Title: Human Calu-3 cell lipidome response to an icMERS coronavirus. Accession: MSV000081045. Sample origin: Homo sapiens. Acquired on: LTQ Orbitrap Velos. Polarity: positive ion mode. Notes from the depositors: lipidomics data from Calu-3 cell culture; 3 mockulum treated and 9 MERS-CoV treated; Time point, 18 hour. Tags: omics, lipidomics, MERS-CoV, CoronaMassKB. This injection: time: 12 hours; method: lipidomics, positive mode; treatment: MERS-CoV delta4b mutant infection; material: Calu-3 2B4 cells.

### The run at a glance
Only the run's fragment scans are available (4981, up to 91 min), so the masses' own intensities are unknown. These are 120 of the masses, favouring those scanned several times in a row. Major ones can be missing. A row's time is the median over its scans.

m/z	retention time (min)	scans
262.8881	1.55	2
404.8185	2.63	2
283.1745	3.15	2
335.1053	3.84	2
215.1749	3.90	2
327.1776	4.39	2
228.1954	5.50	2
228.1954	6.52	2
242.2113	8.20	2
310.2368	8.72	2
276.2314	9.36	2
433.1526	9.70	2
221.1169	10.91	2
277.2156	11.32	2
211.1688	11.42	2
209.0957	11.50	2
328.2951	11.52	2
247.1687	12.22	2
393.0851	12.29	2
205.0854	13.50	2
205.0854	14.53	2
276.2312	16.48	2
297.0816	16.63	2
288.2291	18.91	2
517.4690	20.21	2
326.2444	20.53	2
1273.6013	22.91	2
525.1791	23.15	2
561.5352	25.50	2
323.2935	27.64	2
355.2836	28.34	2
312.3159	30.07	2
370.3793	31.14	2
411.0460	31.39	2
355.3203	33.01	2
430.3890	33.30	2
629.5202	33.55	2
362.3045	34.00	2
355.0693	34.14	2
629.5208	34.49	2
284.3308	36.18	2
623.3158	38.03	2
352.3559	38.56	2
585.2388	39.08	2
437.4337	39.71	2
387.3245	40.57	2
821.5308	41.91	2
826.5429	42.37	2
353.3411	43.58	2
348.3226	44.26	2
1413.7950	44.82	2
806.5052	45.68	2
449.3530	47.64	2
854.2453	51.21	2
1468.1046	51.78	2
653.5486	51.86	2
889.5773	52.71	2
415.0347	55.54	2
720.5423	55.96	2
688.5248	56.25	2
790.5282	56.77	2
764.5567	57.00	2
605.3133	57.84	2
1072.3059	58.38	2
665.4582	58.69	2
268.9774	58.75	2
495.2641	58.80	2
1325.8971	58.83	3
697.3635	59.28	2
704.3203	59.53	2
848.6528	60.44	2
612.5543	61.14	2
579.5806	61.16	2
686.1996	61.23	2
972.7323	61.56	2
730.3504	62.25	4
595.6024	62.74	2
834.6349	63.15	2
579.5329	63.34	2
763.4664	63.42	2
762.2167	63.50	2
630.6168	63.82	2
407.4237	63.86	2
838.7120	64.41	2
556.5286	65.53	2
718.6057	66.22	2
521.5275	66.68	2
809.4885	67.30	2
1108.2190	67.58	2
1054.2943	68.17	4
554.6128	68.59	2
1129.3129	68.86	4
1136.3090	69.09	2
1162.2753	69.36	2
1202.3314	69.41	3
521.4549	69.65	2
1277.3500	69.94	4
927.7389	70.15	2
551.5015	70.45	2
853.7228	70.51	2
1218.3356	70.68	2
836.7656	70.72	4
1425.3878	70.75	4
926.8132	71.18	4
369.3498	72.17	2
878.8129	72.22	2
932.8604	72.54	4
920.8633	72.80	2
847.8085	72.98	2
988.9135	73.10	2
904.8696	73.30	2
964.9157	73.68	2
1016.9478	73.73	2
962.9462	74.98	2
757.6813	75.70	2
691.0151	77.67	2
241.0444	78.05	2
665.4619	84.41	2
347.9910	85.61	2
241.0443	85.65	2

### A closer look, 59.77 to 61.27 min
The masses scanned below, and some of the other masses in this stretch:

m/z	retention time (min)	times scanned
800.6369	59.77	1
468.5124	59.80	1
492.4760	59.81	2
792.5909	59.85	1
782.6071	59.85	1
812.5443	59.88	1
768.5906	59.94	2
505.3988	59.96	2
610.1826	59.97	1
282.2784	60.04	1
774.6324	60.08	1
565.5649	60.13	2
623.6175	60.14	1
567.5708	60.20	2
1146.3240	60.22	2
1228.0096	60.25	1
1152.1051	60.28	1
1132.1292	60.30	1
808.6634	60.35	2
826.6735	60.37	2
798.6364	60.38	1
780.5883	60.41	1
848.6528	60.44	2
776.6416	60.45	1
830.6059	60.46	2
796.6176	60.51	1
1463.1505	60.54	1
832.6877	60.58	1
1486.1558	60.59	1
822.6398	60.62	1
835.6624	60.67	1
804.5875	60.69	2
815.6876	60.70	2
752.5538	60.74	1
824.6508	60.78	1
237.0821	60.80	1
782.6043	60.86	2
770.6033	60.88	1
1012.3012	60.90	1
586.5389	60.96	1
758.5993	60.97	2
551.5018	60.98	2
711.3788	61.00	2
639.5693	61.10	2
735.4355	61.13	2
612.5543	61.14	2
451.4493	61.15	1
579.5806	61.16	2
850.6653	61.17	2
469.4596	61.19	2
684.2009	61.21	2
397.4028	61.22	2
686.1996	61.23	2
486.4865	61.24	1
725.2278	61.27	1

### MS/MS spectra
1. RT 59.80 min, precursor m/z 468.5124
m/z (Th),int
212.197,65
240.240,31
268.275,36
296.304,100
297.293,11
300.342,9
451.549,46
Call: Ion formula probably C31H66NO+. A better scan would help confirm this.

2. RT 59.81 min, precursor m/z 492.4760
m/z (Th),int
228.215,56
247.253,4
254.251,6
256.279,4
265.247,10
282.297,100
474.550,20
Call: Ion formula C32H62NO2+; adduct and structure open. A better scan would help confirm this. Some main peaks are unassigned, so the spectrum may be mixed.

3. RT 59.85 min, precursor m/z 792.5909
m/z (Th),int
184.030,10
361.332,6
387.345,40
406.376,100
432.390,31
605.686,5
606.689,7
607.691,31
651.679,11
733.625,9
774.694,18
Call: Ion formula probably C46H83NO7P+. A better scan would help confirm this.

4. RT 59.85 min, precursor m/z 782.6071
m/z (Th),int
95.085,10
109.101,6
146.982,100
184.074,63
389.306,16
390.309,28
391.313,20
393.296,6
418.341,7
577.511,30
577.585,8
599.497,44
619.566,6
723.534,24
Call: Small ions: 109.101 C8H13+, 95.085 C7H11+.

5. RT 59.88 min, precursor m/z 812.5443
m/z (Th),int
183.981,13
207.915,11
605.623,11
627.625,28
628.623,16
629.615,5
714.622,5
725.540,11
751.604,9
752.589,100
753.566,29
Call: Ion formula probably C44H79NO10P+. A better scan would help confirm this. Some main peaks are unassigned, so the spectrum may be mixed.

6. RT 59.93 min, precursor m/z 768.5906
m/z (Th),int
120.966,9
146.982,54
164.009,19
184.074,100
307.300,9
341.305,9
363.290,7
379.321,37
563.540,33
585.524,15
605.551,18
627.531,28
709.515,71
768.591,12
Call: A weak lead: PC 36:2, C44H84NO8P, [M+H-H2O]+. A better scan would help confirm this.
Peak assignments:
- m/z 184.074 C5H15NO4P+
- m/z 307.300 C21H39O+
- m/z 341.305 C21H41O3+
- m/z 363.290 C23H39O3+
- m/z 379.321 C24H43O3+
- m/z 563.540 C37H71O3+
- m/z 585.524 C39H69O3+
- m/z 605.551 C39H73O4+
- m/z 709.515 C41H74O7P+
- m/z 768.591 C44H83NO7P+ (precursor)

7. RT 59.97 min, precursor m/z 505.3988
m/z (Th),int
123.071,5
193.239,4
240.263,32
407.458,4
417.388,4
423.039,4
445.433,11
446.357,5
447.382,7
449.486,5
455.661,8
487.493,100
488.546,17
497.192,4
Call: Ion formula probably C30H53N2O4+. A better scan would help confirm this.

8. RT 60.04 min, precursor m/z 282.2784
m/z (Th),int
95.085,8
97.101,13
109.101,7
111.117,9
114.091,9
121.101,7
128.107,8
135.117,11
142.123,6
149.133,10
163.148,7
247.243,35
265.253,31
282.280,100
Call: A weak lead: FA 18:1 amide, C18H35NO, [M+H]+.
Peak assignments:
- m/z 95.085 C7H11+
- m/z 97.101 C7H13+
- m/z 109.101 C8H13+
- m/z 111.117 C8H15+
- m/z 114.091 C6H12NO+
- m/z 121.101 C9H13+
- m/z 128.107 C7H14NO+
- m/z 135.117 C10H15+
- m/z 142.123 C8H16NO+
- m/z 149.133 C11H17+
- m/z 247.243 C18H31+
- m/z 265.253 C18H33O+
- m/z 282.280 C18H36NO+ (precursor)

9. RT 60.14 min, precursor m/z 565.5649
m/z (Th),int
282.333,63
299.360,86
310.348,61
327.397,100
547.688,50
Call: Ion formula C36H73N2O2+; adduct and structure open. A better scan would help confirm this. Some main peaks are unassigned, so the spectrum may be mixed.

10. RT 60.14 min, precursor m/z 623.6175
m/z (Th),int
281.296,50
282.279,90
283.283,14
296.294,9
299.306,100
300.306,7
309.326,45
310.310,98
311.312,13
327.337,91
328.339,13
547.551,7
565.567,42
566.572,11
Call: Ion formula probably C38H79N4O2+. A better scan would help confirm this.
Peak assignments:
- m/z 281.296 C18H37N2+
- m/z 282.279 C18H36NO+
- m/z 299.306 C18H39N2O+
- m/z 309.326 C20H41N2+
- m/z 310.310 C20H40NO+
- m/z 327.337 C20H43N2O+
- m/z 565.567 C36H73N2O2+
Ranked candidates for C38H78N4O2 [M+H]+:
- CCCCCCCCCCCCCCCC(=O)NCCNCCNCCNC(=O)CCCCCCCCCCCCCCC 0.27
- not listed 0.73

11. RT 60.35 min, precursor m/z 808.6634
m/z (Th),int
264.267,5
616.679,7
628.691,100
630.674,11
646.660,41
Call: Ion formula C48H90NO8+; adduct and structure open. A better scan would help confirm this.
Peak assignments:
- m/z 616.679 C43H86N+

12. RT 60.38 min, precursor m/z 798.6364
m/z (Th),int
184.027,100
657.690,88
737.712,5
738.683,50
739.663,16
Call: Ion formula probably C46H89NO7P+. A better scan would help confirm this. Some main peaks are unassigned, so the spectrum may be mixed.

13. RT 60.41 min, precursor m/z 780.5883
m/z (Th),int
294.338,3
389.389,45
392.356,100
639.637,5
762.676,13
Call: Likely the lipid PE 40:3 (C45H84NO8P, [M+H-H2O]+). A better scan would help confirm this.

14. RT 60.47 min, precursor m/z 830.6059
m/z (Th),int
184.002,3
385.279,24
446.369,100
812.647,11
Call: Ion formula C49H85NO7P+; adduct and structure open. A better scan would help confirm this.

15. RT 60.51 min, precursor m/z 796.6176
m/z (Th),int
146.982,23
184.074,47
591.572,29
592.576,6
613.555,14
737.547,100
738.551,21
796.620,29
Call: Ion formula probably C44H88NNaO7P+.
Peak assignments:
- m/z 146.982 C2H5NaO4P+
- m/z 591.572 C39H75O3+
- m/z 737.547 C41H79NaO7P+
- m/z 796.620 C44H88NNaO7P+ (precursor)

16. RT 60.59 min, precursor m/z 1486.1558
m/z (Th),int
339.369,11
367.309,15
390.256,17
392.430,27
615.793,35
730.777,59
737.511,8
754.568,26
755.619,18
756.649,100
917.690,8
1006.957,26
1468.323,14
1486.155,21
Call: Ion formula probably C82H164N2NaO14P2+. This ion alone may not settle the call. Some main peaks are unassigned, so the spectrum may be mixed.

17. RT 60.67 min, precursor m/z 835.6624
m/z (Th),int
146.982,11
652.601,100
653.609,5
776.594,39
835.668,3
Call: [M+Na]+ of SM 42:2;O2, C47H93N2O6P.
Peak assignments:
- m/z 146.982 C2H5NaO4P+
- m/z 776.594 C44H84NNaO6P+
- m/z 835.668 C47H93N2NaO6P+ (precursor)

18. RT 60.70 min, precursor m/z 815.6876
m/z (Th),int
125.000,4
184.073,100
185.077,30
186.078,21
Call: A weak lead: SM 42:2;O2, C47H93N2O6P, [M+H]+. What was isolated is the M+2 isotope of that ion.

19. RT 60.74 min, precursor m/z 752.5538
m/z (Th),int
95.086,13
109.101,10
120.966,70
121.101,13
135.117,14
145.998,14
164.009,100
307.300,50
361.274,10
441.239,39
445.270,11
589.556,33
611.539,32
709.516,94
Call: Neutral losses: C2H8NO4P to 611.539. Small ions: 135.117 C10H15+, 121.101 C9H13+, 109.101 C8H13+, 95.086 C7H11+.

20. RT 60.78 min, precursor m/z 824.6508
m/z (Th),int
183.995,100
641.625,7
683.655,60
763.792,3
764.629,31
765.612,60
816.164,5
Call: Ion formula probably C48H91NO7P+. A better scan would help confirm this.

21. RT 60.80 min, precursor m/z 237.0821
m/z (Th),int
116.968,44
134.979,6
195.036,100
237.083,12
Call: Likely inorganic or metal-containing ion.

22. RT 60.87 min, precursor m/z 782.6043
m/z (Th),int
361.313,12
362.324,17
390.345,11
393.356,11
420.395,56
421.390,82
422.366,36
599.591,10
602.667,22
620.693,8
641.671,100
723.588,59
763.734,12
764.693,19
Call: Ion formula probably C45H85NO7P+. A better scan would help confirm this.

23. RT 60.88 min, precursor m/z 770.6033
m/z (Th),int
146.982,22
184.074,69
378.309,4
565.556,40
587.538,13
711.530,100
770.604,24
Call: Ion formula probably C42H86NNaO7P+. A better scan would help confirm this.
Peak assignments:
- m/z 146.982 C2H5NaO4P+
- m/z 565.556 C37H73O3+
- m/z 711.530 C39H77NaO7P+
- m/z 770.604 C42H86NNaO7P+ (precursor)

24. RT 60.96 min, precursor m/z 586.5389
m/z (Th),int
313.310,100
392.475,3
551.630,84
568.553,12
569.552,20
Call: Ion formula probably C35H72NO5+.

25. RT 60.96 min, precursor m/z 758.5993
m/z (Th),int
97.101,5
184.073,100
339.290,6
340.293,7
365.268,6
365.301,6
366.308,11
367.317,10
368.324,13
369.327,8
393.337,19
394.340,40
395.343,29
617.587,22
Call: Ion formula probably C43H85NO7P+.
Peak assignments:
- m/z 97.101 C7H13+
- m/z 184.073 C5H15NO4P+
- m/z 339.290 C21H39O3+
- m/z 365.268 C22H37O4+
- m/z 393.337 C25H45O3+
- m/z 617.587 C41H77O3+

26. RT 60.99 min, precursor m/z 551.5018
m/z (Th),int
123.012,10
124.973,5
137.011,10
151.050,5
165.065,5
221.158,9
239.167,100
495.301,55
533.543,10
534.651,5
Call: Ion formula probably C35H67O4+. A better scan would help confirm this. Some main peaks are unassigned, so the spectrum may be mixed.

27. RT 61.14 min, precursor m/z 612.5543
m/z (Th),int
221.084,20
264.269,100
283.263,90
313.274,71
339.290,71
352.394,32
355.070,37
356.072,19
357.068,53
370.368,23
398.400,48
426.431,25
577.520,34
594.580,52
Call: Ion formula C37H74NO5+; adduct and structure open.
Peak assignments:
- m/z 264.269 C18H34N+
- m/z 283.263 C18H35O2+
- m/z 313.274 C19H37O3+
- m/z 339.290 C21H39O3+
- m/z 352.394 C24H50N+
- m/z 370.368 C23H48NO2+
- m/z 398.400 C25H52NO2+
- m/z 426.431 C27H56NO2+
- m/z 577.520 C37H69O4+

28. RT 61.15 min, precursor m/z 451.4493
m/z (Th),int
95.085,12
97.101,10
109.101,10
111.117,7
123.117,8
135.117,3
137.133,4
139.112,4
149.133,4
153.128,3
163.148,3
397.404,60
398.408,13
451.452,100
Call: Tentative formulas, best first: C30H59O2+ 0.88. Assuming C30H59O2+: fragment formulas: 397.404 C26H53O2+, 163.148 C12H19+, 153.128 C10H17O+, 149.133 C11H17+, 139.112 C9H15O+, 137.133 C10H17+, 135.117 C10H15+, 123.117 C9H15+, 111.117 C8H15+, 109.101 C8H13+, 97.101 C7H13+, 95.085 C7H11+.

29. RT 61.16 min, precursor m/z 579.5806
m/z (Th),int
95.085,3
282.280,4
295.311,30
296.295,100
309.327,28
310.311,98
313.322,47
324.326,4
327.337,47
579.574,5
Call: [M+H]+ of C37H74N2O2; probably N-[2-(heptadecanoylamino)ethyl]octadecanamide, CCCCCCCCCCCCCCCCCC(=O)NCCNC(=O)CCCCCCCCCCCCCCCC or a near isomer.
Peak assignments:
- m/z 295.311 C19H39N2+
- m/z 296.295 C19H38NO+
- m/z 309.327 C20H41N2+
- m/z 310.311 C20H40NO+
- m/z 313.322 C19H41N2O+
- m/z 327.337 C20H43N2O+

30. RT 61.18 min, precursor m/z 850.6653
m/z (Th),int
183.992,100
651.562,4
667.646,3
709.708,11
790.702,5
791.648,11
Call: Ion formula probably C50H93NO7P+. A better scan would help confirm this.
Peak assignments:
- m/z 183.992 C7H5O4P+•

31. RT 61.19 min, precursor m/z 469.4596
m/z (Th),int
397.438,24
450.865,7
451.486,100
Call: Ion formula probably C30H61O3+. A better scan would help confirm this. Some main peaks are unassigned, so the spectrum may be mixed.

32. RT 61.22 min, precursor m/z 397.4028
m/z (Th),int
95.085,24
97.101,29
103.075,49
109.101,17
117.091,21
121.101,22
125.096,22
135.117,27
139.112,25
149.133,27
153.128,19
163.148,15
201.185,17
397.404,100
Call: Ion C26H53O2+, likely [M+H]+ of C26H52O2; structure open. Likely class: Fatty Acyls.
Peak assignments:
- m/z 95.085 C7H11+
- m/z 97.101 C7H13+
- m/z 103.075 C5H11O2+
- m/z 109.101 C8H13+
- m/z 117.091 C6H13O2+
- m/z 121.101 C9H13+
- m/z 125.096 C8H13O+
- m/z 135.117 C10H15+
- m/z 139.112 C9H15O+
- m/z 149.133 C11H17+
- m/z 153.128 C10H17O+
- m/z 163.148 C12H19+
- m/z 201.185 C12H25O2+
- m/z 397.404 C26H53O2+ (precursor)
Ranked candidates for C26H52O2 [M+H]+:
- Methyl pentacosanoate, CCCCCCCCCCCCCCCCCCCCCCCCC(=O)OC 0.11
- Ethyl tetracosanoate, CCCCCCCCCCCCCCCCCCCCCCCC(=O)OCC 0.04
- octyl octadecanoate, CCCCCCCCCCCCCCCCCC(=O)OCCCCCCCC 0.03
- not listed 0.82

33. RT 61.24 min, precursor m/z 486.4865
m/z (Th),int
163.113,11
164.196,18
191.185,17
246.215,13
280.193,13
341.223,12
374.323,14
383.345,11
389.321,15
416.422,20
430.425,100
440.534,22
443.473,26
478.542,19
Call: Ion formula probably C30H64NO3+.

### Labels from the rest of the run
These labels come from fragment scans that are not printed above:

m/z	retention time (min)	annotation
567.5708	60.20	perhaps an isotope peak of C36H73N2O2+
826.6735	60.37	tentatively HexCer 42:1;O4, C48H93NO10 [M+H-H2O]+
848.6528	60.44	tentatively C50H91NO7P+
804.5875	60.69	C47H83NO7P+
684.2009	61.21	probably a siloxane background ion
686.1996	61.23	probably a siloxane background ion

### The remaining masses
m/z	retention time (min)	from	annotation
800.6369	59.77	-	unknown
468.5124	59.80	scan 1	tentatively C31H66NO+
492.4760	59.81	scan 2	probably C32H62NO2+ (the spectrum may be mixed)
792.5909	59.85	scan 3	tentatively C46H83NO7P+
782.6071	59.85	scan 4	unknown
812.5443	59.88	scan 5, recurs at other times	tentatively C44H79NO10P+ (the spectrum may be mixed) (perhaps background, or a peak's tail)
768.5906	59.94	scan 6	tentatively PC 36:2, C44H84NO8P [M+H-H2O]+
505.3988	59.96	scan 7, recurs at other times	tentatively C30H53N2O4+ (perhaps background, or a peak's tail)
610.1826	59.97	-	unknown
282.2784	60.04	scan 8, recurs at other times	tentatively FA 18:1 amide, C18H35NO [M+H]+, usually a lab contaminant (perhaps background, or a peak's tail)
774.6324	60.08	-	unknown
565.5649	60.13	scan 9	probably C36H73N2O2+ (the spectrum may be mixed)
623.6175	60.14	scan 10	tentatively C38H79N4O2+
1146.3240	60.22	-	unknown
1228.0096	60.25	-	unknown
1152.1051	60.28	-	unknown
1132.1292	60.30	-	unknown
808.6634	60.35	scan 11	probably C48H90NO8+
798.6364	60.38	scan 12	tentatively C46H89NO7P+ (the spectrum may be mixed)
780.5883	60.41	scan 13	likely PE 40:3, C45H84NO8P [M+H-H2O]+
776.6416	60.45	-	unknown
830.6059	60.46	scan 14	probably C49H85NO7P+
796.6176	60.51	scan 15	tentatively C44H88NNaO7P+
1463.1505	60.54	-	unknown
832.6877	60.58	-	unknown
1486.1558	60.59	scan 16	tentatively C82H164N2NaO14P2+ (the spectrum may be mixed)
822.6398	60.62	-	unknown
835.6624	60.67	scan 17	SM 42:2;O2, C47H93N2O6P [M+Na]+
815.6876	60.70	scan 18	perhaps an isotope peak of C47H94N2O6P+
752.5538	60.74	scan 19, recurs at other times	unknown (perhaps background, or a peak's tail)
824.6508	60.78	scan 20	tentatively C48H91NO7P+
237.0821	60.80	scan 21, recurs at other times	probably an inorganic or metal-containing ion (perhaps background, or a peak's tail)
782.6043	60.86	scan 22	tentatively C45H85NO7P+
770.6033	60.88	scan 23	tentatively C42H86NNaO7P+
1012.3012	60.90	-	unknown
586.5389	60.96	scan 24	tentatively C35H72NO5+
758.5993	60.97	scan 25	tentatively C43H85NO7P+
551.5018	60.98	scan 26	tentatively C35H67O4+ (the spectrum may be mixed)
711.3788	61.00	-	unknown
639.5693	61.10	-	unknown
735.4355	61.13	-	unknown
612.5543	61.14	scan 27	C37H74NO5+
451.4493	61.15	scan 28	unknown
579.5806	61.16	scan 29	likely N-[2-(heptadecanoylamino)ethyl]octadecanamide or an isomer, C37H74N2O2 [M+H]+, usually a lab contaminant
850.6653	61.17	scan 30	tentatively C50H93NO7P+
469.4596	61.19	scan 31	tentatively C30H61O3+ (the spectrum may be mixed)
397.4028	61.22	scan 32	probably C26H52O2 [M+H]+
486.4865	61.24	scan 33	tentatively C30H64NO3+
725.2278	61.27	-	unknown